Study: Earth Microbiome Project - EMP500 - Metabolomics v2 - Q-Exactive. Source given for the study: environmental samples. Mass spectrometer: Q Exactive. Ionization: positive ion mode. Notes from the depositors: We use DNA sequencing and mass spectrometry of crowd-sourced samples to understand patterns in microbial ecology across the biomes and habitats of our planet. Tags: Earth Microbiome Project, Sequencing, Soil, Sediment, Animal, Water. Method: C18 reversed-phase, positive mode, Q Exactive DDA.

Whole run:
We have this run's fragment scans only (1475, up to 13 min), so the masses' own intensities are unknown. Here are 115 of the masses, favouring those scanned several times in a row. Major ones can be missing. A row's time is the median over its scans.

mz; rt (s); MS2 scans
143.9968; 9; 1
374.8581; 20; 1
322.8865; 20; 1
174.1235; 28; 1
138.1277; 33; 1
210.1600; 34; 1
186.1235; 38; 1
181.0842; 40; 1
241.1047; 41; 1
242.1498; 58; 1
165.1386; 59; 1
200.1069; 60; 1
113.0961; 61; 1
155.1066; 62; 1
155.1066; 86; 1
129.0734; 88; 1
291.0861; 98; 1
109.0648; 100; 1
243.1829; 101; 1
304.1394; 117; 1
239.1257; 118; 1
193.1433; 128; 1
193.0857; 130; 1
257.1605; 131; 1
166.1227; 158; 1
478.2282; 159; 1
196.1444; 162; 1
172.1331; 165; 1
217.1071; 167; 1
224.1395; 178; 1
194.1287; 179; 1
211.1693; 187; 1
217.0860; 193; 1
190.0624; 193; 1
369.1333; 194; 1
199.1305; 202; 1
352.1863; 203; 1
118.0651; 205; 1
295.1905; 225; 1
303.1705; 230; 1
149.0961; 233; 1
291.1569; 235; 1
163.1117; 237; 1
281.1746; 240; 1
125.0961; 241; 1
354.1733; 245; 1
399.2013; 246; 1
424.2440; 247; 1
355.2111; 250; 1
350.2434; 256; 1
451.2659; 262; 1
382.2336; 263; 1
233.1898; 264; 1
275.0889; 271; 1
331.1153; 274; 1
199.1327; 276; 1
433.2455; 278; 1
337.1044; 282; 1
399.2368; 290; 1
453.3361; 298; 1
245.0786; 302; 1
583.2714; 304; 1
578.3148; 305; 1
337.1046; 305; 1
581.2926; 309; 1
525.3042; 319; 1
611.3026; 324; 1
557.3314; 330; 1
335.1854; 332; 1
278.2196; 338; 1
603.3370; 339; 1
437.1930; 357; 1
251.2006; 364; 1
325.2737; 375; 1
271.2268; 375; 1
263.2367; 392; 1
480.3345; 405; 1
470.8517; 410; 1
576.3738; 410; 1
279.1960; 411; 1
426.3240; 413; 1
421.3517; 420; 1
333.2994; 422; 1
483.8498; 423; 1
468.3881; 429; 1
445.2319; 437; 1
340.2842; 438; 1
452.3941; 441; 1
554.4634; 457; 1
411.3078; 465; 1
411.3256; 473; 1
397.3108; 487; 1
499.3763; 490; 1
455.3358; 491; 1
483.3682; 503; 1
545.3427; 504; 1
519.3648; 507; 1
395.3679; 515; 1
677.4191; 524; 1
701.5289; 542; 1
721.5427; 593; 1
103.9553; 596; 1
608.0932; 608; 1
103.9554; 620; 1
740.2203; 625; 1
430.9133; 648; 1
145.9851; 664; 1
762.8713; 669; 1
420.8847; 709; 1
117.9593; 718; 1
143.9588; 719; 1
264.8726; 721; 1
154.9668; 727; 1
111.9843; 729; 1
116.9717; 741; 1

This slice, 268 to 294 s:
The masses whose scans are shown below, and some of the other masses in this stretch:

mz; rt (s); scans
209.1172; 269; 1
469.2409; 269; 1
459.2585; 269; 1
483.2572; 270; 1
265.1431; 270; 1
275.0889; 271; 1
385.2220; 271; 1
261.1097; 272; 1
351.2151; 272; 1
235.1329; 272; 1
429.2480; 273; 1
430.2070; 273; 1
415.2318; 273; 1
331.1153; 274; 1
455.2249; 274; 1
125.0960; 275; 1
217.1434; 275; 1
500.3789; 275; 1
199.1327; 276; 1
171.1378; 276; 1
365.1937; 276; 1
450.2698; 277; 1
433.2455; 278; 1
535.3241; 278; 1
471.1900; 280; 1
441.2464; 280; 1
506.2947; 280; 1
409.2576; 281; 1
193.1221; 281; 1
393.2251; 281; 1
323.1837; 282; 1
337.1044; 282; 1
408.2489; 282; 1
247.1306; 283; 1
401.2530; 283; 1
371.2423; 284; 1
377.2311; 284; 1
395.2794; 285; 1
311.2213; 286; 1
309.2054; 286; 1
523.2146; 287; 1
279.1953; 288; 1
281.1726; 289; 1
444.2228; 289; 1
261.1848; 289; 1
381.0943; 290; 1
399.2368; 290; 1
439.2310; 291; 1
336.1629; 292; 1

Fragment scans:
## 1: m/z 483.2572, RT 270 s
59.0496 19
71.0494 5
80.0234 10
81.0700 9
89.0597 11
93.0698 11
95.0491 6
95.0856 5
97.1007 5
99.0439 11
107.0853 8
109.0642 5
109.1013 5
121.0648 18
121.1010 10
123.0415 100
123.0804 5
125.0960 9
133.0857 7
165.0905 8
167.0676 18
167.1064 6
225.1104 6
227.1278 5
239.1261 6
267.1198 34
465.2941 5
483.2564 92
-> Best ion formula, uncertain: C23H40NaO9+. This ion alone may not settle the call.
Annotated peaks: 59.0496 = C3H7O+; 71.0494 = C4H7O+; 81.0700 = C6H9+; 89.0597 = C4H9O2+; 93.0698 = C7H9+; 95.0491 = C6H7O+; 95.0856 = C7H11+; 97.1007 = C7H13+; 99.0439 = C5H7O2+; 107.0853 = C8H11+; 109.0642 = C7H9O+; 109.1013 = C8H13+; 121.0648 = C8H9O+; 121.1010 = C9H13+; 123.0415 = C5H8NaO2+; 123.0804 = C8H11O+; 125.0960 = C8H13O+; 133.0857 = C6H13O3+; 165.0905 = C10H13O2+; 167.0676 = C7H12NaO3+; 167.1064 = C10H15O2+; 225.1104 = C10H18NaO4+; 227.1278 = C12H19O4+; 239.1261 = C11H20NaO4+; 267.1198 = C12H20NaO5+; 483.2564 = C23H40NaO9+ precursor

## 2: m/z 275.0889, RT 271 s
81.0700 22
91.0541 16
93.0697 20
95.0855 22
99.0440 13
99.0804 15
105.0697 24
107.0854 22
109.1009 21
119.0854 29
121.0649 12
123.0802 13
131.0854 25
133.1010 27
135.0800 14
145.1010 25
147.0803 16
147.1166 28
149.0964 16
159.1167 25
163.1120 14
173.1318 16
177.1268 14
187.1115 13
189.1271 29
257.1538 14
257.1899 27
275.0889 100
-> Likely formula C13H16O5 ([M+Na]+, ion C13H16NaO5+).
Annotated peaks: 81.0700 = C6H9+ loss of C7H7NaO5; 91.0541 = C7H7+ loss of C6H9NaO5; 93.0697 = C7H9+ loss of C6H7NaO5; 95.0855 = C7H11+ loss of C6H5NaO5; 99.0440 = C5H7O2+ loss of C8H9NaO3; 99.0804 = C6H11O+ loss of C7H5NaO4; 105.0697 = C8H9+ loss of C5H7NaO5; 107.0854 = C8H11+ loss of C5H5NaO5; 109.1009 = C8H13+ loss of C5H3NaO5; 119.0854 = C9H11+ loss of C4H5NaO5; 121.0649 = C8H9O+ loss of C5H7NaO4; 123.0802 = C8H11O+ loss of C5H5NaO4; 131.0854 = C10H11+ loss of C3H5NaO5; 133.1010 = C10H13+ loss of C3H3NaO5; 135.0800 = C9H11O+ loss of C4H5NaO4; 145.1010 = C11H13+ loss of C2H3NaO5; 147.0803 = C10H11O+ loss of C3H5NaO4; 147.1166 = C11H15+ loss of C2HNaO5; 149.0964 = C10H13O+ loss of C3H3NaO4; 163.1120 = C11H15O+ loss of C2HNaO4; 275.0889 = C13H16NaO5+ precursor

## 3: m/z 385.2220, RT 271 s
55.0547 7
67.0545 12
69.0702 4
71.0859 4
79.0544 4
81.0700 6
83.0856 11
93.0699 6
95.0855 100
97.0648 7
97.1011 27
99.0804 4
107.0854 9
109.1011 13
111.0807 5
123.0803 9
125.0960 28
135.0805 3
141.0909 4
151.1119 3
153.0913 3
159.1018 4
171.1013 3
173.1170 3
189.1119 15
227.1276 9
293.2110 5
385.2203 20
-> Best ion formula, uncertain: C20H33O7+. A better scan would help confirm this.
Annotated peaks: 55.0547 = C4H7+; 67.0545 = C5H7+; 79.0544 = C6H7+; 81.0700 = C6H9+; 83.0856 = C6H11+; 93.0699 = C7H9+; 95.0855 = C7H11+; 97.0648 = C6H9O+; 97.1011 = C7H13+; 107.0854 = C8H11+; 109.1011 = C8H13+; 111.0807 = C7H11O+; 123.0803 = C8H11O+; 125.0960 = C8H13O+; 141.0909 = C8H13O2+; 189.1119 = C9H17O4+ loss of C11H16O3; 227.1276 = C12H19O4+ loss of C8H14O3; 293.2110 = C18H29O3+ loss of C2H4O4; 385.2203 = C20H33O7+ precursor

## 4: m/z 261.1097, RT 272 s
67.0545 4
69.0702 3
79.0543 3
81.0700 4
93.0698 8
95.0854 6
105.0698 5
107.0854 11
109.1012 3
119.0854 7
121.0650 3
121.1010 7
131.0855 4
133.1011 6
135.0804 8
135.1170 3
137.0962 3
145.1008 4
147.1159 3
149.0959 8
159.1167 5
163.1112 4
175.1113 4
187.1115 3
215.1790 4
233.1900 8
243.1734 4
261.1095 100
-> Likely formula C13H18O4 ([M+Na]+, ion C13H18NaO4+).
Annotated peaks: 67.0545 = C5H7+ loss of C8H11NaO4; 69.0702 = C5H9+ loss of C8H9NaO4; 79.0543 = C6H7+ loss of C7H11NaO4; 81.0700 = C6H9+ loss of C7H9NaO4; 93.0698 = C7H9+ loss of C6H9NaO4; 95.0854 = C7H11+ loss of C6H7NaO4; 105.0698 = C8H9+ loss of C5H9NaO4; 107.0854 = C8H11+ loss of C5H7NaO4; 109.1012 = C8H13+ loss of C5H5NaO4; 119.0854 = C9H11+ loss of C4H7NaO4; 121.0650 = C8H9O+ loss of C5H9NaO3; 121.1010 = C9H13+ loss of C4H5NaO4; 131.0855 = C10H11+ loss of C3H7NaO4; 133.1011 = C10H13+ loss of C3H5NaO4; 135.0804 = C9H11O+ loss of C4H7NaO3; 135.1170 = C10H15+ loss of C3H3NaO4; 137.0962 = C9H13O+ loss of C4H5NaO3; 145.1008 = C11H13+ loss of C2H5NaO4; 147.1159 = C11H15+ loss of C2H3NaO4; 149.0959 = C10H13O+ loss of C3H5NaO3; 159.1167 = C12H15+ loss of CH3NaO4; 163.1112 = C11H15O+ loss of C2H3NaO3; 175.1113 = C12H15O+ loss of CH3NaO3; 187.1115 = C13H15O+; 261.1095 = C13H18NaO4+ precursor

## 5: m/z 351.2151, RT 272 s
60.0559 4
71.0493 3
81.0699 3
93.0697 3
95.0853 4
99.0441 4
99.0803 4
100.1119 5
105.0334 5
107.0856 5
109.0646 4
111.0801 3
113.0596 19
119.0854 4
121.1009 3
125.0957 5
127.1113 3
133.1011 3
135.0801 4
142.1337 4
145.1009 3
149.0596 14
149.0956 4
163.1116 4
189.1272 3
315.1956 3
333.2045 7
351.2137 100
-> Neutral losses: H2O to 333.2045. Small ions: 163.1116 C11H15O+, 149.0956 C10H13O+, 145.1009 C11H13+, 142.1337 C7H16N3+, 135.0801 C9H11O+, 133.1011 C10H13+, 127.1113 C8H15O+, 125.0957 C8H13O+, 121.1009 C9H13+, 119.0854 C9H11+, 113.0596 C6H9O2+, 111.0801 C7H11O+, 109.0646 C7H9O+, 107.0856 C8H11+, 100.1119 C6H14N+, 99.0803 C6H11O+, 99.0441 C5H7O2+, 95.0853 C7H11+, 93.0697 C7H9+, 81.0699 C6H9+, 71.0493 C4H7O+.

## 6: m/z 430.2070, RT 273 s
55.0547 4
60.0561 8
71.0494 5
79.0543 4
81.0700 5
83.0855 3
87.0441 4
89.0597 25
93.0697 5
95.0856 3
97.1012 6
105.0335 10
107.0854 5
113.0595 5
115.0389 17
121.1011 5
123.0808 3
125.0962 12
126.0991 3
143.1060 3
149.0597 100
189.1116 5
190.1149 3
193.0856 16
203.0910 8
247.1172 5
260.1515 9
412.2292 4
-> Likely formula C20H28O9 ([M+NH4]+, ion C20H32NO9+). Likely class: Benzene and substituted derivatives.
Annotated peaks: 71.0494 = C4H7O+; 81.0700 = C6H9+; 89.0597 = C4H9O2+; 93.0697 = C7H9+; 97.1012 = C7H13+; 105.0335 = C7H5O+; 107.0854 = C8H11+; 113.0595 = C6H9O2+; 115.0389 = C5H7O3+; 121.1011 = C9H13+; 125.0962 = C8H13O+; 149.0597 = C9H9O2+; 189.1116 = C9H17O4+; 193.0856 = C11H13O3+; 203.0910 = C9H15O5+; 247.1172 = C11H19O6+ loss of C9H13NO3
Candidates for C20H28O9 [M+NH4]+, with the chance of each: O=C(CCCC(=O)OCCOCCOC(=O)c1ccccc1)OCCOCCO (in silico): 13%; not listed: 87%

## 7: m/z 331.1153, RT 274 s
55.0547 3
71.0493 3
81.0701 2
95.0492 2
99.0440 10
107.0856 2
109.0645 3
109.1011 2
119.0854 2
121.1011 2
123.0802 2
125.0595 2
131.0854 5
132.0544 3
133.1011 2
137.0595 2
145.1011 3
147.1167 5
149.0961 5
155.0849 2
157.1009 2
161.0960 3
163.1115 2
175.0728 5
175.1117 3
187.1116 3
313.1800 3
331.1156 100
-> Likely formula C16H20O6 ([M+Na]+, ion C16H20NaO6+).
Annotated peaks: 55.0547 = C4H7+; 71.0493 = C4H7O+; 81.0701 = C6H9+; 95.0492 = C6H7O+; 99.0440 = C5H7O2+; 107.0856 = C8H11+; 109.0645 = C7H9O+; 109.1011 = C8H13+; 119.0854 = C9H11+; 121.1011 = C9H13+; 123.0802 = C8H11O+; 125.0595 = C7H9O2+; 131.0854 = C10H11+; 133.1011 = C10H13+ loss of C6H7NaO6; 137.0595 = C8H9O2+ loss of C8H11NaO4; 145.1011 = C11H13+ loss of C5H7NaO6; 147.1167 = C11H15+ loss of C5H5NaO6; 149.0961 = C10H13O+ loss of C6H7NaO5; 155.0849 = C12H11+ loss of C4H9NaO6; 157.1009 = C12H13+ loss of C4H7NaO6; 161.0960 = C11H13O+ loss of C5H7NaO5; 163.1115 = C11H15O+ loss of C5H5NaO5; 175.0728 = C9H12NaO2+ loss of C7H8O4; 175.1117 = C12H15O+ loss of C4H5NaO5; 187.1116 = C13H15O+ loss of C3H5NaO5; 331.1156 = C16H20NaO6+ precursor

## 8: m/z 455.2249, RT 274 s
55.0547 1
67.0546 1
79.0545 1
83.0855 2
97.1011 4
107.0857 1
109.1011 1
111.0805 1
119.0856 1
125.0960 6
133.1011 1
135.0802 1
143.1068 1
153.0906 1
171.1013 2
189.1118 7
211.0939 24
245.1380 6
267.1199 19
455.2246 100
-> Best ion formula, uncertain: C21H36NaO9+.
Annotated peaks: 83.0855 = C6H11+; 97.1011 = C7H13+; 107.0857 = C8H11+; 125.0960 = C8H13O+; 171.1013 = C9H15O3+; 189.1118 = C9H17O4+; 211.0939 = C9H16NaO4+; 245.1380 = C12H21O5+; 267.1199 = C12H20NaO5+ loss of C9H16O4; 455.2246 = C21H36NaO9+ precursor

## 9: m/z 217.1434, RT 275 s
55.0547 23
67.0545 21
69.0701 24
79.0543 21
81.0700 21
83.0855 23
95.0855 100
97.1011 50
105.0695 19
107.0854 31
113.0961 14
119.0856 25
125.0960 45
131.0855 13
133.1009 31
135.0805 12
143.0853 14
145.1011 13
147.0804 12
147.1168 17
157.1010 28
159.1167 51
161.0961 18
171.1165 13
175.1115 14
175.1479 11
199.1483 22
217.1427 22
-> Likely formula C11H20O4 ([M+H]+, ion C11H21O4+).
Annotated peaks: 55.0547 = C4H7+ loss of C7H14O4; 67.0545 = C5H7+ loss of C6H14O4; 69.0701 = C5H9+ loss of C6H12O4; 79.0543 = C6H7+; 81.0700 = C6H9+ loss of C5H12O4; 83.0855 = C6H11+ loss of C5H10O4; 95.0855 = C7H11+ loss of C4H10O4; 97.1011 = C7H13+ loss of C4H8O4; 105.0695 = C8H9+; 107.0854 = C8H11+; 113.0961 = C7H13O+ loss of C4H8O3; 119.0856 = C9H11+; 125.0960 = C8H13O+ loss of C3H8O3; 131.0855 = C10H11+; 133.1009 = C10H13+; 135.0805 = C9H11O+; 145.1011 = C11H13+; 147.0804 = C10H11O+; 217.1427 = C11H21O4+ precursor

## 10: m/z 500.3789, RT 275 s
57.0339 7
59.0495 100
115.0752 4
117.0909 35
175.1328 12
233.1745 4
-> Likely PPG (8), CC(O)COC(C)COC(C)COC(C)COC(C)COC(C)COC(C)COC(C)CO (C24H50O9, [M+NH4]+).
Annotated peaks: 57.0339 = C3H5O+; 59.0495 = C3H7O+; 117.0909 = C6H13O2+; 175.1328 = C9H19O3+
Candidates for C24H50O9 [M+NH4]+, with the chance of each: PPG (8), CC(O)COC(C)COC(C)COC(C)COC(C)COC(C)COC(C)COC(C)CO: 72%; CC(O)COC(C)COC(C)COC(C)COCC(C)OCC(C)OCC(C)OCC(C)O: 6%; not listed: 22%

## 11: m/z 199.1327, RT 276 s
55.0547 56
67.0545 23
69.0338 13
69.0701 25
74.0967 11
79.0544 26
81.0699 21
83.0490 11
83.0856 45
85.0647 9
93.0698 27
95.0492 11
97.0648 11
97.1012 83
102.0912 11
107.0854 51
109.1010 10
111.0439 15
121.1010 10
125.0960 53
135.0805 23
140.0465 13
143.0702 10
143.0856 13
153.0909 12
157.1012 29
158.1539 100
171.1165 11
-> Elutes with scan 9, and the two masses fit one molecule, C11H20O4, as [M+H]+ there and [M+H-H2O]+ here. So this ion is probably C11H19O3+.
Annotated peaks: 55.0547 = C4H7+ loss of C7H12O3; 67.0545 = C5H7+ loss of C6H12O3; 69.0338 = C4H5O+ loss of C7H14O2; 69.0701 = C5H9+ loss of C6H10O3; 79.0544 = C6H7+ loss of C5H12O3; 81.0699 = C6H9+ loss of C5H10O3; 83.0490 = C5H7O+ loss of C6H12O2; 83.0856 = C6H11+ loss of C5H8O3; 85.0647 = C5H9O+ loss of C6H10O2; 93.0698 = C7H9+ loss of C4H10O3; 95.0492 = C6H7O+ loss of C5H12O2; 97.0648 = C6H9O+ loss of C5H10O2; 97.1012 = C7H13+ loss of C4H6O3; 107.0854 = C8H11+ loss of C3H8O3; 109.1010 = C8H13+ loss of C3H6O3; 111.0439 = C6H7O2+ loss of C5H12O; 121.1010 = C9H13+ loss of C2H6O3; 125.0960 = C8H13O+ loss of C3H6O2; 135.0805 = C9H11O+; 143.0702 = C7H11O3+ loss of C4H8; 153.0909 = C9H13O2+ loss of C2H6O

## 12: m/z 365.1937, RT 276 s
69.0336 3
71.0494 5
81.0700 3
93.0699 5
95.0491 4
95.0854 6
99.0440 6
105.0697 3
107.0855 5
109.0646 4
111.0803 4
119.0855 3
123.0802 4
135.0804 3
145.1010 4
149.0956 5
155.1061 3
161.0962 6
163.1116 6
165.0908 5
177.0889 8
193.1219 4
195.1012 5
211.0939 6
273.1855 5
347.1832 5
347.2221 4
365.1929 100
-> Best ion formula, uncertain: C18H30NaO6+.
Annotated peaks: 69.0336 = C4H5O+; 71.0494 = C4H7O+; 81.0700 = C6H9+; 93.0699 = C7H9+; 95.0491 = C6H7O+; 95.0854 = C7H11+; 99.0440 = C5H7O2+; 105.0697 = C8H9+; 107.0855 = C8H11+; 109.0646 = C7H9O+; 111.0803 = C7H11O+; 119.0855 = C9H11+; 123.0802 = C8H11O+; 135.0804 = C9H11O+; 145.1010 = C11H13+; 149.0956 = C10H13O+; 155.1061 = C9H15O2+; 161.0962 = C11H13O+; 163.1116 = C11H15O+; 165.0908 = C10H13O2+; 177.0889 = C9H14NaO2+ loss of C9H16O4; 193.1219 = C12H17O2+ loss of C6H13NaO4; 195.1012 = C11H15O3+ loss of C7H15NaO3; 211.0939 = C9H16NaO4+ loss of C9H14O2; 273.1855 = C18H25O2+; 347.1832 = C18H28NaO5+ loss of H2O; 365.1929 = C18H30NaO6+ precursor

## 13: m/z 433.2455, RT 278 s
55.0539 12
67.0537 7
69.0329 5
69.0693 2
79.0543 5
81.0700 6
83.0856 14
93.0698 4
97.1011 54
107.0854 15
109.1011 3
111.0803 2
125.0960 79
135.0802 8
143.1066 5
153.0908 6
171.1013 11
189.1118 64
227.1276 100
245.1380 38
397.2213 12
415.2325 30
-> Tentative formulas, best first: C22H33N4O5+ 0.19. Small ions: 171.1013 C9H15O3+, 143.1066 C8H15O2+, 135.0802 C9H11O+, 125.0960 C8H13O+, 107.0854 C8H11+, 97.1011 C7H13+, 83.0856 C6H11+, 81.0700 C6H9+, 67.0537 C5H7+, 55.0539 C4H7+.

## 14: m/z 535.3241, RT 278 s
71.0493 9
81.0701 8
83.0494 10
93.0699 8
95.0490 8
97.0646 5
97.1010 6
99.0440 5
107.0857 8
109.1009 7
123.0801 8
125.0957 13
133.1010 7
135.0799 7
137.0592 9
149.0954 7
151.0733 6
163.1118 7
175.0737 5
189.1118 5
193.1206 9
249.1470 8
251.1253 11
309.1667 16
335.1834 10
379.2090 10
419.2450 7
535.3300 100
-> Small ions: 163.1118 C11H15O+, 135.0799 C9H11O+, 133.1010 C10H13+, 125.0957 C8H13O+, 123.0801 C8H11O+, 109.1009 C8H13+, 107.0857 C8H11+, 99.0440 C5H7O2+, 97.1010 C7H13+, 97.0646 C6H9O+, 95.0490 C6H7O+, 93.0699 C7H9+, 83.0494 C5H7O+, 81.0701 C6H9+, 71.0493 C4H7O+.

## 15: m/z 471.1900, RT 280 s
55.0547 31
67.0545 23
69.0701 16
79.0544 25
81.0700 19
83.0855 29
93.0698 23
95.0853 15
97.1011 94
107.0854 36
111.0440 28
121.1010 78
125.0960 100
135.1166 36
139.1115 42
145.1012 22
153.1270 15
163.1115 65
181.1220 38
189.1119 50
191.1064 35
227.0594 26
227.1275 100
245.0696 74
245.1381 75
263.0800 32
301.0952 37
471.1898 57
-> Small ions: 163.1115 C11H15O+, 153.1270 C10H17O+, 145.1012 C11H13+, 139.1115 C9H15O+, 135.1166 C10H15+, 125.0960 C8H13O+, 121.1010 C9H13+, 111.0440 C6H7O2+, 107.0854 C8H11+, 97.1011 C7H13+, 95.0853 C7H11+, 93.0698 C7H9+, 83.0855 C6H11+, 81.0700 C6H9+, 79.0544 C6H7+, 69.0701 C5H9+, 67.0545 C5H7+, 55.0547 C4H7+.

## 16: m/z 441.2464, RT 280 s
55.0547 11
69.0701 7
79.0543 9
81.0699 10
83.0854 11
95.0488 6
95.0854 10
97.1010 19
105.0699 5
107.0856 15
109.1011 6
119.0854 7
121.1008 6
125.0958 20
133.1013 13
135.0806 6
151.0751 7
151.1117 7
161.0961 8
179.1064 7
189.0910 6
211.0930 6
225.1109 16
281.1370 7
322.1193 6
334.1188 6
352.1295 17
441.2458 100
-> Best ion formula, uncertain: C21H38NaO8+. This ion alone may not settle the call.
Annotated peaks: 55.0547 = C4H7+; 69.0701 = C5H9+; 79.0543 = C6H7+; 81.0699 = C6H9+; 83.0854 = C6H11+; 95.0488 = C6H7O+; 95.0854 = C7H11+; 97.1010 = C7H13+; 105.0699 = C8H9+; 107.0856 = C8H11+; 109.1011 = C8H13+; 119.0854 = C9H11+; 121.1008 = C9H13+; 125.0958 = C8H13O+; 133.1013 = C10H13+; 135.0806 = C9H11O+; 151.0751 = C9H11O2+; 151.1117 = C10H15O+; 161.0961 = C11H13O+; 179.1064 = C11H15O2+; 189.0910 = C12H13O2+; 211.0930 = C9H16NaO4+; 441.2458 = C21H38NaO8+ precursor

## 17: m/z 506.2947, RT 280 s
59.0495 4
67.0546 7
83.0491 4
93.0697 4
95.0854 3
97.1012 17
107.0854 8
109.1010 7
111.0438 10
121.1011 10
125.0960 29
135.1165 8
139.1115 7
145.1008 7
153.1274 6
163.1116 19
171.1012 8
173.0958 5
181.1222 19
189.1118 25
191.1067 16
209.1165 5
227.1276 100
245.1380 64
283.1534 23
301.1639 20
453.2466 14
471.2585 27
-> Best ion formula, uncertain: C24H44NO10+.
Annotated peaks: 67.0546 = C5H7+; 97.1012 = C7H13+; 107.0854 = C8H11+; 109.1010 = C8H13+; 111.0438 = C6H7O2+; 121.1011 = C9H13+; 125.0960 = C8H13O+; 135.1165 = C10H15+; 139.1115 = C9H15O+; 145.1008 = C11H13+; 153.1274 = C10H17O+; 163.1116 = C11H15O+; 171.1012 = C9H15O3+; 173.0958 = C12H13O+; 181.1222 = C11H17O2+; 189.1118 = C9H17O4+; 191.1067 = C12H15O2+; 209.1165 = C12H17O3+; 227.1276 = C12H19O4+; 245.1380 = C12H21O5+; 283.1534 = C15H23O5+; 301.1639 = C15H25O6+; 453.2466 = C24H37O8+ loss of 2 H2O + NH3; 471.2585 = C24H39O9+ loss of H2O + NH3

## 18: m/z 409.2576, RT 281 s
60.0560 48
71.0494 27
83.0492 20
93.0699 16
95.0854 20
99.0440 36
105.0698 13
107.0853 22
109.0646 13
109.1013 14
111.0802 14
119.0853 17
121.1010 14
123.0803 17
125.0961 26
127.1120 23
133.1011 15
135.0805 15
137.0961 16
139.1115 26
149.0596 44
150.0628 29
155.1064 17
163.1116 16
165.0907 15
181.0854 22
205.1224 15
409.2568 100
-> Best ion formula, uncertain: C23H37O6+. This ion alone may not settle the call.
Annotated peaks: 71.0494 = C4H7O+; 83.0492 = C5H7O+; 93.0699 = C7H9+; 95.0854 = C7H11+; 99.0440 = C5H7O2+; 105.0698 = C8H9+; 107.0853 = C8H11+; 109.0646 = C7H9O+; 109.1013 = C8H13+; 111.0802 = C7H11O+; 119.0853 = C9H11+; 121.1010 = C9H13+; 123.0803 = C8H11O+; 125.0961 = C8H13O+; 127.1120 = C8H15O+; 133.1011 = C10H13+; 135.0805 = C9H11O+; 137.0961 = C9H13O+; 139.1115 = C9H15O+; 149.0596 = C9H9O2+; 155.1064 = C9H15O2+; 163.1116 = C11H15O+; 165.0907 = C10H13O2+; 181.0854 = C10H13O3+; 205.1224 = C13H17O2+; 409.2568 = C23H37O6+ precursor

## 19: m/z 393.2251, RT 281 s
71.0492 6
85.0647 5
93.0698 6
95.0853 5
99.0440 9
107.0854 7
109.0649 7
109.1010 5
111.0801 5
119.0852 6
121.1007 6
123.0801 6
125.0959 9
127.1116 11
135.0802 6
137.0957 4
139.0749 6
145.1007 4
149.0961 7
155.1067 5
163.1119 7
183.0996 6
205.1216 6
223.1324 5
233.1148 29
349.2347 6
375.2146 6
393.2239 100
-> Best ion formula, uncertain: C20H34NaO6+. This ion alone may not settle the call.
Annotated peaks: 71.0492 = C4H7O+; 85.0647 = C5H9O+; 93.0698 = C7H9+; 95.0853 = C7H11+; 99.0440 = C5H7O2+; 107.0854 = C8H11+; 109.0649 = C7H9O+; 109.1010 = C8H13+; 111.0801 = C7H11O+; 119.0852 = C9H11+; 121.1007 = C9H13+; 123.0801 = C8H11O+; 125.0959 = C8H13O+; 127.1116 = C8H15O+; 135.0802 = C9H11O+; 137.0957 = C9H13O+; 139.0749 = C8H11O2+; 145.1007 = C11H13+; 149.0961 = C10H13O+; 155.1067 = C9H15O2+; 163.1119 = C11H15O+; 183.0996 = C8H16NaO3+; 205.1216 = C13H17O2+; 223.1324 = C13H19O3+ loss of C7H15NaO3; 233.1148 = C12H18NaO3+ loss of C8H16O3; 349.2347 = C19H34NaO4+ loss of CO2; 375.2146 = C20H32NaO5+ loss of H2O; 393.2239 = C20H34NaO6+ precursor

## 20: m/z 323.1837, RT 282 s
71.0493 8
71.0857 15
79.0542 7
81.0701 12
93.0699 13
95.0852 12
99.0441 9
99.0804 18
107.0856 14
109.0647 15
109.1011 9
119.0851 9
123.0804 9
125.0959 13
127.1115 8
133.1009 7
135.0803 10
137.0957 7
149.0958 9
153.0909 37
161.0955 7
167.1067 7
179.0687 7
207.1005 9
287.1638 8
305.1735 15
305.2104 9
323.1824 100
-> Neutral losses: H2O to 305.1735. Small ions: 167.1067 C10H15O2+, 149.0958 C10H13O+, 137.0957 C9H13O+, 135.0803 C9H11O+, 133.1009 C10H13+, 127.1115 C8H15O+, 125.0959 C8H13O+, 123.0804 C8H11O+, 119.0851 C9H11+, 109.1011 C8H13+, 109.0647 C7H9O+, 107.0856 C8H11+, 99.0804 C6H11O+, 99.0441 C5H7O2+, 95.0852 C7H11+, 93.0699 C7H9+, 81.0701 C6H9+, 79.0542 C6H7+, 71.0857 C5H11+, 71.0493 C4H7O+.

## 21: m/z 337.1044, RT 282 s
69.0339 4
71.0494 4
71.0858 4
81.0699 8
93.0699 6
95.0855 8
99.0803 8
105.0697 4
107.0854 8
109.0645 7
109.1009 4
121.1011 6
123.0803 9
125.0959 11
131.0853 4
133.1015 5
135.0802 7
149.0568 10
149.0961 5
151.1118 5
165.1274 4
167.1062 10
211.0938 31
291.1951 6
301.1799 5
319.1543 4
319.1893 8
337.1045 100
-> Best ion formula, uncertain: C18H18NaO5+.
Annotated peaks: 69.0339 = C4H5O+; 71.0494 = C4H7O+; 71.0858 = C5H11+; 81.0699 = C6H9+; 93.0699 = C7H9+; 95.0855 = C7H11+; 99.0803 = C6H11O+; 105.0697 = C8H9+; 107.0854 = C8H11+; 109.0645 = C7H9O+; 109.1009 = C8H13+; 121.1011 = C9H13+; 123.0803 = C8H11O+; 125.0959 = C8H13O+; 131.0853 = C10H11+; 133.1015 = C10H13+; 135.0802 = C9H11O+; 149.0568 = C7H10NaO2+ loss of C11H8O3; 149.0961 = C10H13O+ loss of C8H5NaO4; 151.1118 = C10H15O+ loss of C8H3NaO4; 167.1062 = C10H15O2+ loss of C8H3NaO3; 337.1045 = C18H18NaO5+ precursor

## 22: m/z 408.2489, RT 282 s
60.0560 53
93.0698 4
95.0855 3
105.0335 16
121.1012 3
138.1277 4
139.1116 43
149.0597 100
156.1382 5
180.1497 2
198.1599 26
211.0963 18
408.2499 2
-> Best ion formula, uncertain: C21H34N3O5+.
Annotated peaks: 93.0698 = C7H9+; 105.0335 = C7H5O+; 138.1277 = C9H16N+; 139.1116 = C9H15O+; 149.0597 = C9H9O2+; 156.1382 = C9H18NO+; 198.1599 = C10H20N3O+; 211.0963 = C11H15O4+ loss of C10H19N3O; 408.2499 = C21H34N3O5+ precursor

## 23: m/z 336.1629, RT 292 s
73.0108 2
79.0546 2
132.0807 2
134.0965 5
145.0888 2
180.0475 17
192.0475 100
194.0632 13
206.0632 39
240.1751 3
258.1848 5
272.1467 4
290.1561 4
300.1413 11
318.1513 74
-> Composition C18H26NO3S+; not identified further.
Annotated peaks: 134.0965 = C9H12N+; 180.0475 = C9H10NOS+ loss of C9H16O2; 192.0475 = C10H10NOS+ loss of C8H16O2; 194.0632 = C10H12NOS+ loss of C8H14O2; 206.0632 = C11H12NOS+ loss of C7H14O2; 258.1848 = C17H24NO+ loss of CH2O2S; 272.1467 = C17H22NS+ loss of CH2O2 + H2O; 300.1413 = C18H22NOS+ loss of 2 H2O; 318.1513 = C18H24NO2S+ loss of H2O

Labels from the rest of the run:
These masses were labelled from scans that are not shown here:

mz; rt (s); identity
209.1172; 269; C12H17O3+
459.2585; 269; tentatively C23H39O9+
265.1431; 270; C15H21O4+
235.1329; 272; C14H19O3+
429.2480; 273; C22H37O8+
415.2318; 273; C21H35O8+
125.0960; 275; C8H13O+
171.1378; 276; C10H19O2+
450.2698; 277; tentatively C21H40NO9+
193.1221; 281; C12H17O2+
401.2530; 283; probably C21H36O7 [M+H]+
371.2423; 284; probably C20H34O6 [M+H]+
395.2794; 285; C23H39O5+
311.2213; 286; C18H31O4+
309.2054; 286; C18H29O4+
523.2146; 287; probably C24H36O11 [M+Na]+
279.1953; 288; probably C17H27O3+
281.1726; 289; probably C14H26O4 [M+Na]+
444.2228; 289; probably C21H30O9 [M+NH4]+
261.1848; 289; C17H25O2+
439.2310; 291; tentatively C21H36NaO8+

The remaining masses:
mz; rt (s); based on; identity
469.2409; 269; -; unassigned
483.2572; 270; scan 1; tentatively C23H40NaO9+
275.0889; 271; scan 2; probably C13H16O5 [M+Na]+
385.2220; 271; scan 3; tentatively C20H33O7+
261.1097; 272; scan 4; probably C13H18O4 [M+Na]+
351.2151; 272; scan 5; unassigned
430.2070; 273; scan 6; probably C20H28O9 [M+NH4]+
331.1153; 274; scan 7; probably C16H20O6 [M+Na]+
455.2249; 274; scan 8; tentatively C21H36NaO9+
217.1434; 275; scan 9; probably C11H20O4 [M+H]+
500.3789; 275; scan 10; likely PPG (8), C24H50O9 [M+NH4]+, usually a lab contaminant
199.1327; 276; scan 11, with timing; probably [M+H-H2O]+ of the molecule that gives 217.1434 (C11H20O4)
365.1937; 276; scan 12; tentatively C18H30NaO6+
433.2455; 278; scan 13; unassigned
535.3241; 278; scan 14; unassigned
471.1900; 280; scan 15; unassigned
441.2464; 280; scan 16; tentatively C21H38NaO8+
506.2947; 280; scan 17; tentatively C24H44NO10+
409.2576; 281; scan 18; tentatively C23H37O6+
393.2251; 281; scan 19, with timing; probably [M+Na]+ of the molecule that gives 371.2423 (C20H34O6)
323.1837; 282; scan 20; unassigned
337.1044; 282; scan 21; tentatively C18H18NaO5+
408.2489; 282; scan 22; tentatively C21H34N3O5+
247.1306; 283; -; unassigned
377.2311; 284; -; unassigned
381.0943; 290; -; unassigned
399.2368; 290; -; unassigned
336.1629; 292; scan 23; C18H26NO3S+

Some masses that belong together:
- At 275 s, 2 masses probably come from one molecule, C11H20O4: 217.1434 [M+H]+ and 199.1327 [M+H-H2O]+.
- At 284 s, 2 masses probably come from one molecule, C20H34O6: 371.2423 [M+H]+ and 393.2251 [M+Na]+.